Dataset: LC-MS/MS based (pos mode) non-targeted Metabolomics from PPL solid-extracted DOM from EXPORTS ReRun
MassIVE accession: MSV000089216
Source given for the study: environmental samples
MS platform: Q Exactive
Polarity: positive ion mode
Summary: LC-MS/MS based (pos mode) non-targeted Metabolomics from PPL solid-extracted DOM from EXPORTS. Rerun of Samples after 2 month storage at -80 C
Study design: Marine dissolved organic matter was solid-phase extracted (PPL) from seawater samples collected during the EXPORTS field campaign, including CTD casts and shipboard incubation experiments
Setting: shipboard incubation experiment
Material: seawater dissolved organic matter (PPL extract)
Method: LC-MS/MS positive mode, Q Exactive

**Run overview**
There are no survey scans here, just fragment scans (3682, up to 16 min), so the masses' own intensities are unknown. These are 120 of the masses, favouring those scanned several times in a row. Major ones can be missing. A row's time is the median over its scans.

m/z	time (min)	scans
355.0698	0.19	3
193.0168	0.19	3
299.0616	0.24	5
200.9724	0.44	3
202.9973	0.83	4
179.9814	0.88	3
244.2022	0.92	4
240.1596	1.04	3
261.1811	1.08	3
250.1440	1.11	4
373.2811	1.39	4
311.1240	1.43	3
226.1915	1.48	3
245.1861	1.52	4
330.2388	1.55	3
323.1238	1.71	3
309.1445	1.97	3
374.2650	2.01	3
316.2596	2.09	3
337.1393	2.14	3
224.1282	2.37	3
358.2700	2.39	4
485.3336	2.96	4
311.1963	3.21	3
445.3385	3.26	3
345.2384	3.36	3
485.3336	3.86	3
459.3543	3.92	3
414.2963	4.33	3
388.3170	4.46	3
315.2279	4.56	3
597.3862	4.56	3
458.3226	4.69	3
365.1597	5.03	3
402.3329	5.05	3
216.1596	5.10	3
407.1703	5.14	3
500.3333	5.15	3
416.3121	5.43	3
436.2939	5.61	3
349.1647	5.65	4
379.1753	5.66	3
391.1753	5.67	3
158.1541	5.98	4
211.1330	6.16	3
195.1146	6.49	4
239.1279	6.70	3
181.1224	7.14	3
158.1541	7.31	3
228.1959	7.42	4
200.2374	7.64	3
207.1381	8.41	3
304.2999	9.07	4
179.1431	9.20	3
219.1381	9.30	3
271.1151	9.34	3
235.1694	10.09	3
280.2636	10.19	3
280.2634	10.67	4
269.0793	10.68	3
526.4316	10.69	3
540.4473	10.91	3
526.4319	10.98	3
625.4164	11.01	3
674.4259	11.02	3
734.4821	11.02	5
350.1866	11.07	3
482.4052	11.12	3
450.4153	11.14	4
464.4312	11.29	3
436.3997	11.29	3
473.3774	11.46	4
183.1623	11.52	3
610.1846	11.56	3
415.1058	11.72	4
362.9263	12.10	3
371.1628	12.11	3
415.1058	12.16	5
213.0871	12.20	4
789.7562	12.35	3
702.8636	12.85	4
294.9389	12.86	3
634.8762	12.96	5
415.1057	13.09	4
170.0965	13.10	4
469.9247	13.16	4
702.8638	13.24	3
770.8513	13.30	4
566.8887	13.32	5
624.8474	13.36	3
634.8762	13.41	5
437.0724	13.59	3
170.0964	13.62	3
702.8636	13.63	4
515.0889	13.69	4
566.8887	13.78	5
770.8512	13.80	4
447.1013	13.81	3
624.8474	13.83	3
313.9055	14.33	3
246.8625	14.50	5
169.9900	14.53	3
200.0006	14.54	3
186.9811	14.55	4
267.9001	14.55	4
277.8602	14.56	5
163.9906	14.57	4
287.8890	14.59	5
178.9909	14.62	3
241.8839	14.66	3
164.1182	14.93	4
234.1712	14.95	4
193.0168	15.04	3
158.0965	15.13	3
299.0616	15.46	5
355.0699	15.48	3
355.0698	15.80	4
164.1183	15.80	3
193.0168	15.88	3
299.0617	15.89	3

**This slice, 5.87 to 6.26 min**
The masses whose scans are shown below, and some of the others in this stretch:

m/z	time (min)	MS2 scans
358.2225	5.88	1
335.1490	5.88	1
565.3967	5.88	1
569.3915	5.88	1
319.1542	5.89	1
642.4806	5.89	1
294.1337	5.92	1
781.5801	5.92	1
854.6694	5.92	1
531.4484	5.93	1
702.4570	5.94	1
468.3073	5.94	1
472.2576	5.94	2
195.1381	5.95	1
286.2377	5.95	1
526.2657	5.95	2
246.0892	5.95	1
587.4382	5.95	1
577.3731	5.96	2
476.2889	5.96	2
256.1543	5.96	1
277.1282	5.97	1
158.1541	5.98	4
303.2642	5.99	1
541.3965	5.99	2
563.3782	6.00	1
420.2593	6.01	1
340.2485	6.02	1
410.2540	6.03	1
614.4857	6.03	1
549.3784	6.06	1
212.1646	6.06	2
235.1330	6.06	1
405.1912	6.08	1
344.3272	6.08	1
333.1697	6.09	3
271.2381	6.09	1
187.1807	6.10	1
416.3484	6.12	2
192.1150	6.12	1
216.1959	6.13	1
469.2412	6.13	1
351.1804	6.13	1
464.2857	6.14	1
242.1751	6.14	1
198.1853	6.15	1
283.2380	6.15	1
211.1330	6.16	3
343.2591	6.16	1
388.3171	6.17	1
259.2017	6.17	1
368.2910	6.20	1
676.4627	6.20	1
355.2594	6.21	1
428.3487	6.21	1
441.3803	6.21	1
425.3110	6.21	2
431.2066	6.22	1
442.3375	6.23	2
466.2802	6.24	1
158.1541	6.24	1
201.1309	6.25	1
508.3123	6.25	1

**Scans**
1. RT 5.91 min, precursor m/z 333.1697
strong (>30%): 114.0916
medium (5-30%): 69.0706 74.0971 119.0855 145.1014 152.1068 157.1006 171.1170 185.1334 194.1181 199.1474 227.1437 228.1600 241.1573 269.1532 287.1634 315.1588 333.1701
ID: Tentative composition C19H25O5+. This spectrum alone may not be enough to confirm it. Much of the strong signal is not assigned to this ion.

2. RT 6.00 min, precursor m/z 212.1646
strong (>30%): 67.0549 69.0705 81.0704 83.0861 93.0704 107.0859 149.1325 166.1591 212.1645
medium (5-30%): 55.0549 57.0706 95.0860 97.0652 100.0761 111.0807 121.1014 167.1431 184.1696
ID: The ion is C12H22NO2+. (p = 1.00).
Peaks:
  55.0549 C4H7+
  57.0706 C4H9+
  67.0549 C5H7+
  69.0705 C5H9+
  81.0704 C6H9+
  83.0861 C6H11+
  93.0704 C7H9+
  95.0860 C7H11+
  97.0652 C6H9O+
  100.0761 C5H10NO+
  107.0859 C8H11+
  111.0807 C7H11O+
  121.1014 C9H13+ loss of C3H9NO2
  149.1325 C11H17+ loss of CH5NO2
  166.1591 C11H20N+ loss of CH2O2
  167.1431 C11H19O+ loss of CH3NO
  184.1696 C11H22NO+ loss of CO
  212.1645 C12H22NO2+ (precursor)
Candidates, with the chance of each:
  azacyclotridecane-2,13-dione, O=C1CCCCCCCCCCC(=O)N1 as [M+H]+: 0.16
  12-amino-12-oxododecanoic acid, NC(=O)CCCCCCCCCCC(=O)O as [M+H-H2O]+ (in silico): 0.09
  something else: 0.75

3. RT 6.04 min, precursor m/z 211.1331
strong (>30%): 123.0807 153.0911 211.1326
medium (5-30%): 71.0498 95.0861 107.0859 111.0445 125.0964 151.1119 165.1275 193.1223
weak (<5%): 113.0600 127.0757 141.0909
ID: The ion is C12H19O3+. (p = 1.00).
Peaks:
  71.0498 C4H7O+
  95.0861 C7H11+
  107.0859 C8H11+
  111.0445 C6H7O2+
  113.0600 C6H9O2+ loss of C6H10O
  123.0807 C8H11O+ loss of C4H8O2
  125.0964 C8H13O+ loss of C4H6O2
  127.0757 C7H11O2+ loss of C5H8O
  141.0909 C8H13O2+ loss of C4H6O
  151.1119 C10H15O+ loss of C2H4O2
  153.0911 C9H13O2+ loss of C3H6O
  165.1275 C11H17O+ loss of CH2O2
  193.1223 C12H17O2+ loss of H2O
  211.1326 C12H19O3+ (precursor)

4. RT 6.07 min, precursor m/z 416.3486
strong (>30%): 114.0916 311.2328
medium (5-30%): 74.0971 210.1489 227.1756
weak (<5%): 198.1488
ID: Small ions: 114.0916 C6H12NO+, 74.0971 C4H12N+. No formula scored well. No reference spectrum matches.

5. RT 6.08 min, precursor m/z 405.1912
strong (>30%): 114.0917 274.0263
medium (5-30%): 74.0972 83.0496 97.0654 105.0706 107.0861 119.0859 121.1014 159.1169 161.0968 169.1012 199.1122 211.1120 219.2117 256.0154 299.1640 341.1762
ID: Tentative composition C22H29O7+. (p = 0.60).
Peaks:
  83.0496 C5H7O+
  97.0654 C6H9O+
  105.0706 C8H9+
  107.0861 C8H11+
  119.0859 C9H11+
  121.1014 C9H13+
  159.1169 C12H15+
  161.0968 C11H13O+
  169.1012 C13H13+
  199.1122 C14H15O+
  211.1120 C15H15O+
  341.1762 C21H25O4+ loss of CH2O2 + H2O

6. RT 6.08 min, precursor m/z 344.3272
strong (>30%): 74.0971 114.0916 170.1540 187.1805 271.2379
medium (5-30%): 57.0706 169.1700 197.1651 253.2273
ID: Small ions: 169.1700 C10H21N2+, 114.0916 C6H12NO+, 74.0971 C4H12N+. No formula scored well. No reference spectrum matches.

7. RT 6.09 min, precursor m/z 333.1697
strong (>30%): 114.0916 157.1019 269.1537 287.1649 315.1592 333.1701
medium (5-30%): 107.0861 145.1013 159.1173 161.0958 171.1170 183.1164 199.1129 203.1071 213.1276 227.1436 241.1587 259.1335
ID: C19H25O5+; most likely C19H24O5 as [M+H]+. No structure assigned. (p = 0.76).
Peaks:
  107.0861 C8H11+
  145.1013 C11H13+
  157.1019 C12H13+
  159.1173 C12H15+
  161.0958 C11H13O+
  171.1170 C13H15+
  183.1164 C14H15+
  199.1129 C14H15O+
  203.1071 C13H15O2+
  213.1276 C15H17O+
  227.1436 C16H19O+
  241.1587 C17H21O+ loss of C2H4O4
  259.1335 C16H19O3+ loss of C3H6O2
  269.1537 C18H21O2+ loss of CH2O2 + H2O
  287.1649 C18H23O3+ loss of CH2O2
  315.1592 C19H23O4+ loss of H2O
  333.1701 C19H25O5+ (precursor)

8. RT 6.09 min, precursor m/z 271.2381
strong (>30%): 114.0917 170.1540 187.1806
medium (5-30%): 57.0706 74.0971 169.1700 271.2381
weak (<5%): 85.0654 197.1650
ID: The ion is C15H31N2O2+. (p = 1.00). Likely class: Fatty Acyls.
Peaks:
  57.0706 C4H9+
  74.0971 C4H12N+
  85.0654 C5H9O+
  114.0917 C6H12NO+
  169.1700 C10H21N2+
  170.1540 C10H20NO+
  187.1806 C10H23N2O+ loss of C5H8O
  197.1650 C11H21N2O+ loss of C4H10O
  271.2381 C15H31N2O2+ (precursor)

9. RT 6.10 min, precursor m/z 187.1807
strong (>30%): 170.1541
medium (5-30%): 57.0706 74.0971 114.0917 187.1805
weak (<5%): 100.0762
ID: C10H23N2O+; most likely C10H22N2O as [M+H]+. No structure assigned. (p = 0.98).
Peaks:
  57.0706 C4H9+
  74.0971 C4H12N+
  100.0762 C5H10NO+ loss of C5H13N
  114.0917 C6H12NO+ loss of C4H11N
  170.1541 C10H20NO+ loss of NH3
  187.1805 C10H23N2O+ (precursor)

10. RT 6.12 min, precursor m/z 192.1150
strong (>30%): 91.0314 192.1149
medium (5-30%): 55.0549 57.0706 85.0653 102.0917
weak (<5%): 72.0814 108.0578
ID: C9H19ClNO+; most likely C9H18ClNO as [M+H]+. No structure assigned. (p = 0.97).
Peaks:
  55.0549 C4H7+
  57.0706 C4H9+
  72.0814 C4H10N+
  85.0653 C5H9O+
  91.0314 C4H8Cl+
  102.0917 C5H12NO+ loss of C4H7Cl
  108.0578 C4H11ClN+ loss of C5H8O
  192.1149 C9H19ClNO+ (precursor)
Candidates for C9H18ClNO [M+H]+, with the chance of each:
  N-(4-chlorobutyl)pentanamide, CCCCC(=O)NCCCCCl: 0.43
  N-(4-chlorobutyl)-3-methylbutanamide, CC(C)CC(=O)NCCCCCl: 0.18
  something else: 0.39

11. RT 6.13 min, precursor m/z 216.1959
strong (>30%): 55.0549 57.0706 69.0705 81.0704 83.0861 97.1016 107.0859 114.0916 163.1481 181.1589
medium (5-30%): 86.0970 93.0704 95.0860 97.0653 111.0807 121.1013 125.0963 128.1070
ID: The ion is C12H26NO2+. (p = 1.00). Likely class: Fatty Acyls.
Peaks:
  55.0549 C4H7+
  57.0706 C4H9+
  69.0705 C5H9+
  81.0704 C6H9+
  83.0861 C6H11+
  86.0970 C5H12N+
  93.0704 C7H9+
  95.0860 C7H11+
  97.0653 C6H9O+
  97.1016 C7H13+
  107.0859 C8H11+
  111.0807 C7H11O+
  114.0916 C6H12NO+
  121.1013 C9H13+
  128.1070 C7H14NO+ loss of C5H12O
  163.1481 C12H19+ loss of 2 H2O + NH3
  181.1589 C12H21O+ loss of H2O + NH3

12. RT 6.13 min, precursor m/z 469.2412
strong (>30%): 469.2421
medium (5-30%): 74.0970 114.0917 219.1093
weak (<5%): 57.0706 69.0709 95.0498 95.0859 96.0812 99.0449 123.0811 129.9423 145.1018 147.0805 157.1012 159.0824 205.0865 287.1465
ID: Tentative composition C22H38NaO9+. This ion alone may not settle the call.

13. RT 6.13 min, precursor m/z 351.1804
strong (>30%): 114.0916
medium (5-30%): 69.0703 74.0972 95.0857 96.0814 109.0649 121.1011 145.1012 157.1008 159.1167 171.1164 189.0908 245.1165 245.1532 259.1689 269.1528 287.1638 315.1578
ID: Tentative composition C19H27O6+. (p = 0.84).
Peaks:
  69.0703 C5H9+
  95.0857 C7H11+
  109.0649 C7H9O+
  121.1011 C9H13+
  145.1012 C11H13+
  157.1008 C12H13+
  159.1167 C12H15+
  171.1164 C13H15+
  189.0908 C12H13O2+

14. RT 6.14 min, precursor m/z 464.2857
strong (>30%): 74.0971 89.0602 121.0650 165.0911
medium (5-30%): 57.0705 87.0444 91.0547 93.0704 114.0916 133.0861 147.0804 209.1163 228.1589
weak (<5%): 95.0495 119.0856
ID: The ion is C22H42NO9+. (p = 0.92).
Peaks:
  57.0705 C4H9+
  87.0444 C4H7O2+
  89.0602 C4H9O2+
  91.0547 C7H7+
  93.0704 C7H9+
  95.0495 C6H7O+
  119.0856 C9H11+
  121.0650 C8H9O+
  133.0861 C6H13O3+
  147.0804 C10H11O+
  165.0911 C10H13O2+

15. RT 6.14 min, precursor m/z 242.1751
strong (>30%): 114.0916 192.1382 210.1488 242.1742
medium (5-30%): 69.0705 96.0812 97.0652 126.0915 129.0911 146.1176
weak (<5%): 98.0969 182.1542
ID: Losses from the precursor: CH4O to 210.1488. Small ions: 146.1176 C7H16NO2+, 129.0911 C7H13O2+, 126.0915 C7H12NO+, 114.0916 C6H12NO+, 97.0652 C6H9O+, 96.0812 C6H10N+, 69.0705 C5H9+. No formula scored well. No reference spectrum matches.

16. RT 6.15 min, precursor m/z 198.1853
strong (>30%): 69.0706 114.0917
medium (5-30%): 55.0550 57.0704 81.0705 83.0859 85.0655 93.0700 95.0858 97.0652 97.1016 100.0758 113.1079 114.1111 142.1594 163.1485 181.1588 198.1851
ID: The ion is C12H24NO+. (p = 1.00).
Peaks:
  55.0550 C4H7+
  57.0704 C4H9+
  69.0706 C5H9+
  81.0705 C6H9+
  83.0859 C6H11+
  85.0655 C5H9O+
  93.0700 C7H9+
  95.0858 C7H11+
  97.0652 C6H9O+
  97.1016 C7H13+
  100.0758 C5H10NO+ loss of C7H14
  114.0917 C6H12NO+ loss of C6H12
  142.1594 C9H20N+ loss of C3H4O
  163.1485 C12H19+ loss of H2O + NH3
  181.1588 C12H21O+ loss of NH3
  198.1851 C12H24NO+ (precursor)

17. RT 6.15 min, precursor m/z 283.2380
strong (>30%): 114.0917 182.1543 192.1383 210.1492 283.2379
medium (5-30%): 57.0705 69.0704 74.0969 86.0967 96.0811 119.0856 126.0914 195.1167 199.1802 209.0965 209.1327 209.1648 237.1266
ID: Tentative composition C16H31N2O2+. (p = 0.72).
Peaks:
  57.0705 C4H9+
  69.0704 C5H9+
  74.0969 C4H12N+
  86.0967 C5H12N+
  96.0811 C6H10N+
  114.0917 C6H12NO+
  119.0856 C9H11+
  126.0914 C7H12NO+
  182.1543 C11H20NO+
  199.1802 C11H23N2O+ loss of C5H8O
  209.1648 C12H21N2O+ loss of C4H10O
  210.1492 C12H20NO2+ loss of C4H11N
  283.2379 C16H31N2O2+ (precursor)

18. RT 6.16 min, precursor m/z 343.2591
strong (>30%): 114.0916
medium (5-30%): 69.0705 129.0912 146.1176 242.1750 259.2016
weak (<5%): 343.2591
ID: C18H35N2O4+; most likely C18H34N2O4 as [M+H]+. No structure assigned. (p = 1.00).
Peaks:
  69.0705 C5H9+
  114.0916 C6H12NO+
  129.0912 C7H13O2+
  146.1176 C7H16NO2+
  242.1750 C13H24NO3+
  259.2016 C13H27N2O3+ loss of C5H8O
  343.2591 C18H35N2O4+ (precursor)

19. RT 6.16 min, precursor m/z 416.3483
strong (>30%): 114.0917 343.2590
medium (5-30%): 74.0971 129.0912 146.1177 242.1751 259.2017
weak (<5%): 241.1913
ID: Small ions: 146.1177 C7H16NO2+, 129.0912 C7H13O2+, 114.0917 C6H12NO+, 74.0971 C4H12N+. No formula scored well. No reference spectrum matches.

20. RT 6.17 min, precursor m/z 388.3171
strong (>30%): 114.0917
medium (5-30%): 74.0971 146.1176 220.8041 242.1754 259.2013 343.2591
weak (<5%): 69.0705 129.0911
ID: Losses from the precursor: C2H7N to 343.2591. Small ions: 146.1176 C7H16NO2+, 114.0917 C6H12NO+, 74.0971 C4H12N+. No formula scored well. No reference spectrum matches.

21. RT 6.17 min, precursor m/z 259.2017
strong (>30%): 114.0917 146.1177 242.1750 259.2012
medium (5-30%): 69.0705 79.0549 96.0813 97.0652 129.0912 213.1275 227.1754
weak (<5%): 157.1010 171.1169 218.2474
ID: C13H27N2O3+; most likely C13H26N2O3 as [M+H]+. No structure assigned. (p = 0.98). Likely class: Fatty Acyls.
Peaks:
  69.0705 C5H9+
  79.0549 C6H7+
  96.0813 C6H10N+
  97.0652 C6H9O+
  114.0917 C6H12NO+
  129.0912 C7H13O2+
  146.1177 C7H16NO2+
  227.1754 C12H23N2O2+ loss of CH4O
  242.1750 C13H24NO3+ loss of NH3
  259.2012 C13H27N2O3+ (precursor)
Candidates for C13H26N2O3 [M+H]+, with the chance of each:
  methyl 6-(6-aminohexanoylamino)hexanoate, COC(=O)CCCCCNC(=O)CCCCCN (in silico): 0.14
  something else: 0.86

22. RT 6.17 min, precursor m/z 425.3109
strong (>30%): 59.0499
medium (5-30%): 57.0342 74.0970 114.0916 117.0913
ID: [M+H]+ of C21H44O8; a weak lead is CC(O)COCC(C)OCC(C)OCC(C)OCC(C)OCC(C)OCC(C)O or something close to it. (p = 0.52). Likely class: Organooxygen compounds.
Peaks:
  57.0342 C3H5O+
  59.0499 C3H7O+
  117.0913 C6H13O2+

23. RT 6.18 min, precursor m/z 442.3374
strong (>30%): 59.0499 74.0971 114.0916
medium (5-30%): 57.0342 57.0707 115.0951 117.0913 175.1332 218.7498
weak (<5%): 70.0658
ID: Appears at about the same time as scan 22, and together they fit one molecule, C21H44O8, as [M+H]+ there and [M+NH4]+ here. The ion is then C21H48NO8+.
Peaks:
  57.0342 C3H5O+
  57.0707 C4H9+
  59.0499 C3H7O+
  117.0913 C6H13O2+
  175.1332 C9H19O3+

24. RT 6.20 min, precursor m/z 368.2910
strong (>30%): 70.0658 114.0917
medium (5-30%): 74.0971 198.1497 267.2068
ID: Ranked ion formulas (unconfirmed): C20H38N3O3+ 0.85. Top candidate: [M+H]+ of C20H37N3O3. If C20H38N3O3+: assigned product ions: 267.2068 C15H27N2O2+, 198.1497 C11H20NO2+, 114.0917 C6H12NO+, 74.0971 C4H12N+, 70.0658 C4H8N+. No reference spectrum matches.

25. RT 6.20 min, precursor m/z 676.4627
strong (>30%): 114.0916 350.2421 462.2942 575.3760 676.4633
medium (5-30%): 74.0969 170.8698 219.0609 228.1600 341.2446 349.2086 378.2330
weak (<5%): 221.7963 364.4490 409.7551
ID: Small ions: 114.0916 C6H12NO+, 74.0969 C4H12N+. No formula scored well. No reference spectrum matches.

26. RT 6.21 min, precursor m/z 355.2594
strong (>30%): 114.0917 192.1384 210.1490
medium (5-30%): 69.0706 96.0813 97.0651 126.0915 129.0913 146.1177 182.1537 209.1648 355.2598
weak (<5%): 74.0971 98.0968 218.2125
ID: C19H35N2O4+; most likely C19H34N2O4 as [M+H]+. No structure assigned. (p = 0.75).
Peaks:
  69.0706 C5H9+
  74.0971 C4H12N+
  96.0813 C6H10N+
  97.0651 C6H9O+
  98.0968 C6H12N+
  114.0917 C6H12NO+
  126.0915 C7H12NO+
  129.0913 C7H13O2+
  146.1177 C7H16NO2+
  182.1537 C11H20NO+
  192.1384 C12H18NO+
  209.1648 C12H21N2O+
  210.1490 C12H20NO2+
  218.2125 C12H28NO2+
  355.2598 C19H35N2O4+ (precursor)
Candidates for C19H34N2O4 [M+H]+, with the chance of each:
  COC(=O)CCCCCNC(=O)CCCCCN1CCCCCC1=O (in silico): 0.10
  something else: 0.90

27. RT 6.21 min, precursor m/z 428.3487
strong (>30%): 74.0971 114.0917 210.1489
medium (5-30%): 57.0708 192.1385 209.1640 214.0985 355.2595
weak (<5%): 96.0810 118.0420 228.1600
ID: Small ions: 114.0917 C6H12NO+, 74.0971 C4H12N+. No formula scored well. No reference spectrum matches.

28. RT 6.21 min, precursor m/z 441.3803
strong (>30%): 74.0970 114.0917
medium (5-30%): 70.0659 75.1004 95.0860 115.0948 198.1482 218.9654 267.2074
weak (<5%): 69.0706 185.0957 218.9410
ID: Small ions: 114.0917 C6H12NO+, 95.0860 C7H11+, 74.0970 C4H12N+. Ranked ion formulas (unconfirmed): C24H49N4O3+ 0.26. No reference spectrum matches.

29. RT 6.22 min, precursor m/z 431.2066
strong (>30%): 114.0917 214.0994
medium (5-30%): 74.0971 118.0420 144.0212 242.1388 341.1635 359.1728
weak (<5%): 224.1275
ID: Small ions: 114.0917 C6H12NO+, 74.0971 C4H12N+. No formula scored well. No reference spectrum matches.

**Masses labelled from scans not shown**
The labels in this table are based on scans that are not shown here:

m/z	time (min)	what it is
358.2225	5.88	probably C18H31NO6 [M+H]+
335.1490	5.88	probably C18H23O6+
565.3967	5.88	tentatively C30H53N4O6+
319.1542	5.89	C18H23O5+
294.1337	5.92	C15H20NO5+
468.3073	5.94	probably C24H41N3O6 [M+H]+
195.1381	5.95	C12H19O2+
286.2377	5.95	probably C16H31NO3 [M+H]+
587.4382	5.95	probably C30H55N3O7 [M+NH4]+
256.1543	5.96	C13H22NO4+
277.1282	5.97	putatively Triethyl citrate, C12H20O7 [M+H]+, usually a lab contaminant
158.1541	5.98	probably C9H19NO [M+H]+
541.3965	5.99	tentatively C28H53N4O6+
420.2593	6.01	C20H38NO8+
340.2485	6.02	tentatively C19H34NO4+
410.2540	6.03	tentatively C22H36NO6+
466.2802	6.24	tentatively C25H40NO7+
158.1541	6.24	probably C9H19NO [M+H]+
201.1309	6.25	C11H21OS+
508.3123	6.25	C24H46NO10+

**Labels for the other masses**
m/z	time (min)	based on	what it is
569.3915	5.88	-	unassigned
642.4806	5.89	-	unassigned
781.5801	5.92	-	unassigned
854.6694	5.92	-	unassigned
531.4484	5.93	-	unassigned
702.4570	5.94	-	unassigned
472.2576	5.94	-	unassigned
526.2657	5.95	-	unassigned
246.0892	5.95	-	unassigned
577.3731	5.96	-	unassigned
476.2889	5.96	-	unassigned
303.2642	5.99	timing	probably [M+NH4]+ of the molecule that gives 286.2377 (C16H31NO3)
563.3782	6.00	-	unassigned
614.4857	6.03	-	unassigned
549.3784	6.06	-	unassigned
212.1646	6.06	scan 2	C12H22NO2+
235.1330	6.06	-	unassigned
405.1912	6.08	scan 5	tentatively C22H29O7+
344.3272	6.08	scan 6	unassigned
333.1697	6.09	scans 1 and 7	probably C19H24O5 [M+H]+
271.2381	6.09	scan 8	C15H31N2O2+
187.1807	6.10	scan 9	probably C10H22N2O [M+H]+
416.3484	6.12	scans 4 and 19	unassigned
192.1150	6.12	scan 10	probably C9H18ClNO [M+H]+
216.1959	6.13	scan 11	C12H26NO2+
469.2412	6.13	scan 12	tentatively C22H38NaO9+
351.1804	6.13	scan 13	tentatively C19H27O6+
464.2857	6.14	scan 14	C22H42NO9+
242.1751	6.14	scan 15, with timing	probably [M+H-NH3]+ of the molecule that gives 259.2017 (C13H26N2O3)
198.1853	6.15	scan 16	C12H24NO+
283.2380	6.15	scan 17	tentatively C16H31N2O2+
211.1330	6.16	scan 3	C12H19O3+
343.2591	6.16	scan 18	probably C18H34N2O4 [M+H]+
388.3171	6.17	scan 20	unassigned
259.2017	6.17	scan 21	probably C13H26N2O3 [M+H]+
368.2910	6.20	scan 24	unassigned
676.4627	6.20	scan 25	unassigned
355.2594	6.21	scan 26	probably C19H34N2O4 [M+H]+
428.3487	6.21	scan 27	unassigned
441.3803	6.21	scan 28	unassigned
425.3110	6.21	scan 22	tentatively CC(O)COCC(C)OCC(C)OCC(C)OCC(C)OCC(C)OCC(C)O or an isomer, C21H44O8 [M+H]+, usually a lab contaminant
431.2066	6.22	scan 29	unassigned
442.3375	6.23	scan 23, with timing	probably [M+NH4]+ of the molecule that gives 425.3110 (tentatively CC(O)COCC(C)OCC(C)OCC(C)OCC(C)OCC(C)OCC(C)O or an isomer), usually a lab contaminant

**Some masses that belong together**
- At 5.95 min, 2 masses probably come from one molecule, C16H31NO3: 286.2377 [M+H]+ and 303.2642 [M+NH4]+.
- At 6.17 min, 2 masses probably come from one molecule, C13H26N2O3: 259.2017 [M+H]+ and 242.1751 [M+H-NH3]+.
- At 6.21 min, 2 masses probably come from one molecule, tentatively CC(O)COCC(C)OCC(C)OCC(C)OCC(C)OCC(C)OCC(C)O or an isomer (C21H44O8), usually a lab contaminant: 425.3110 [M+H]+ and 442.3375 [M+NH4]+.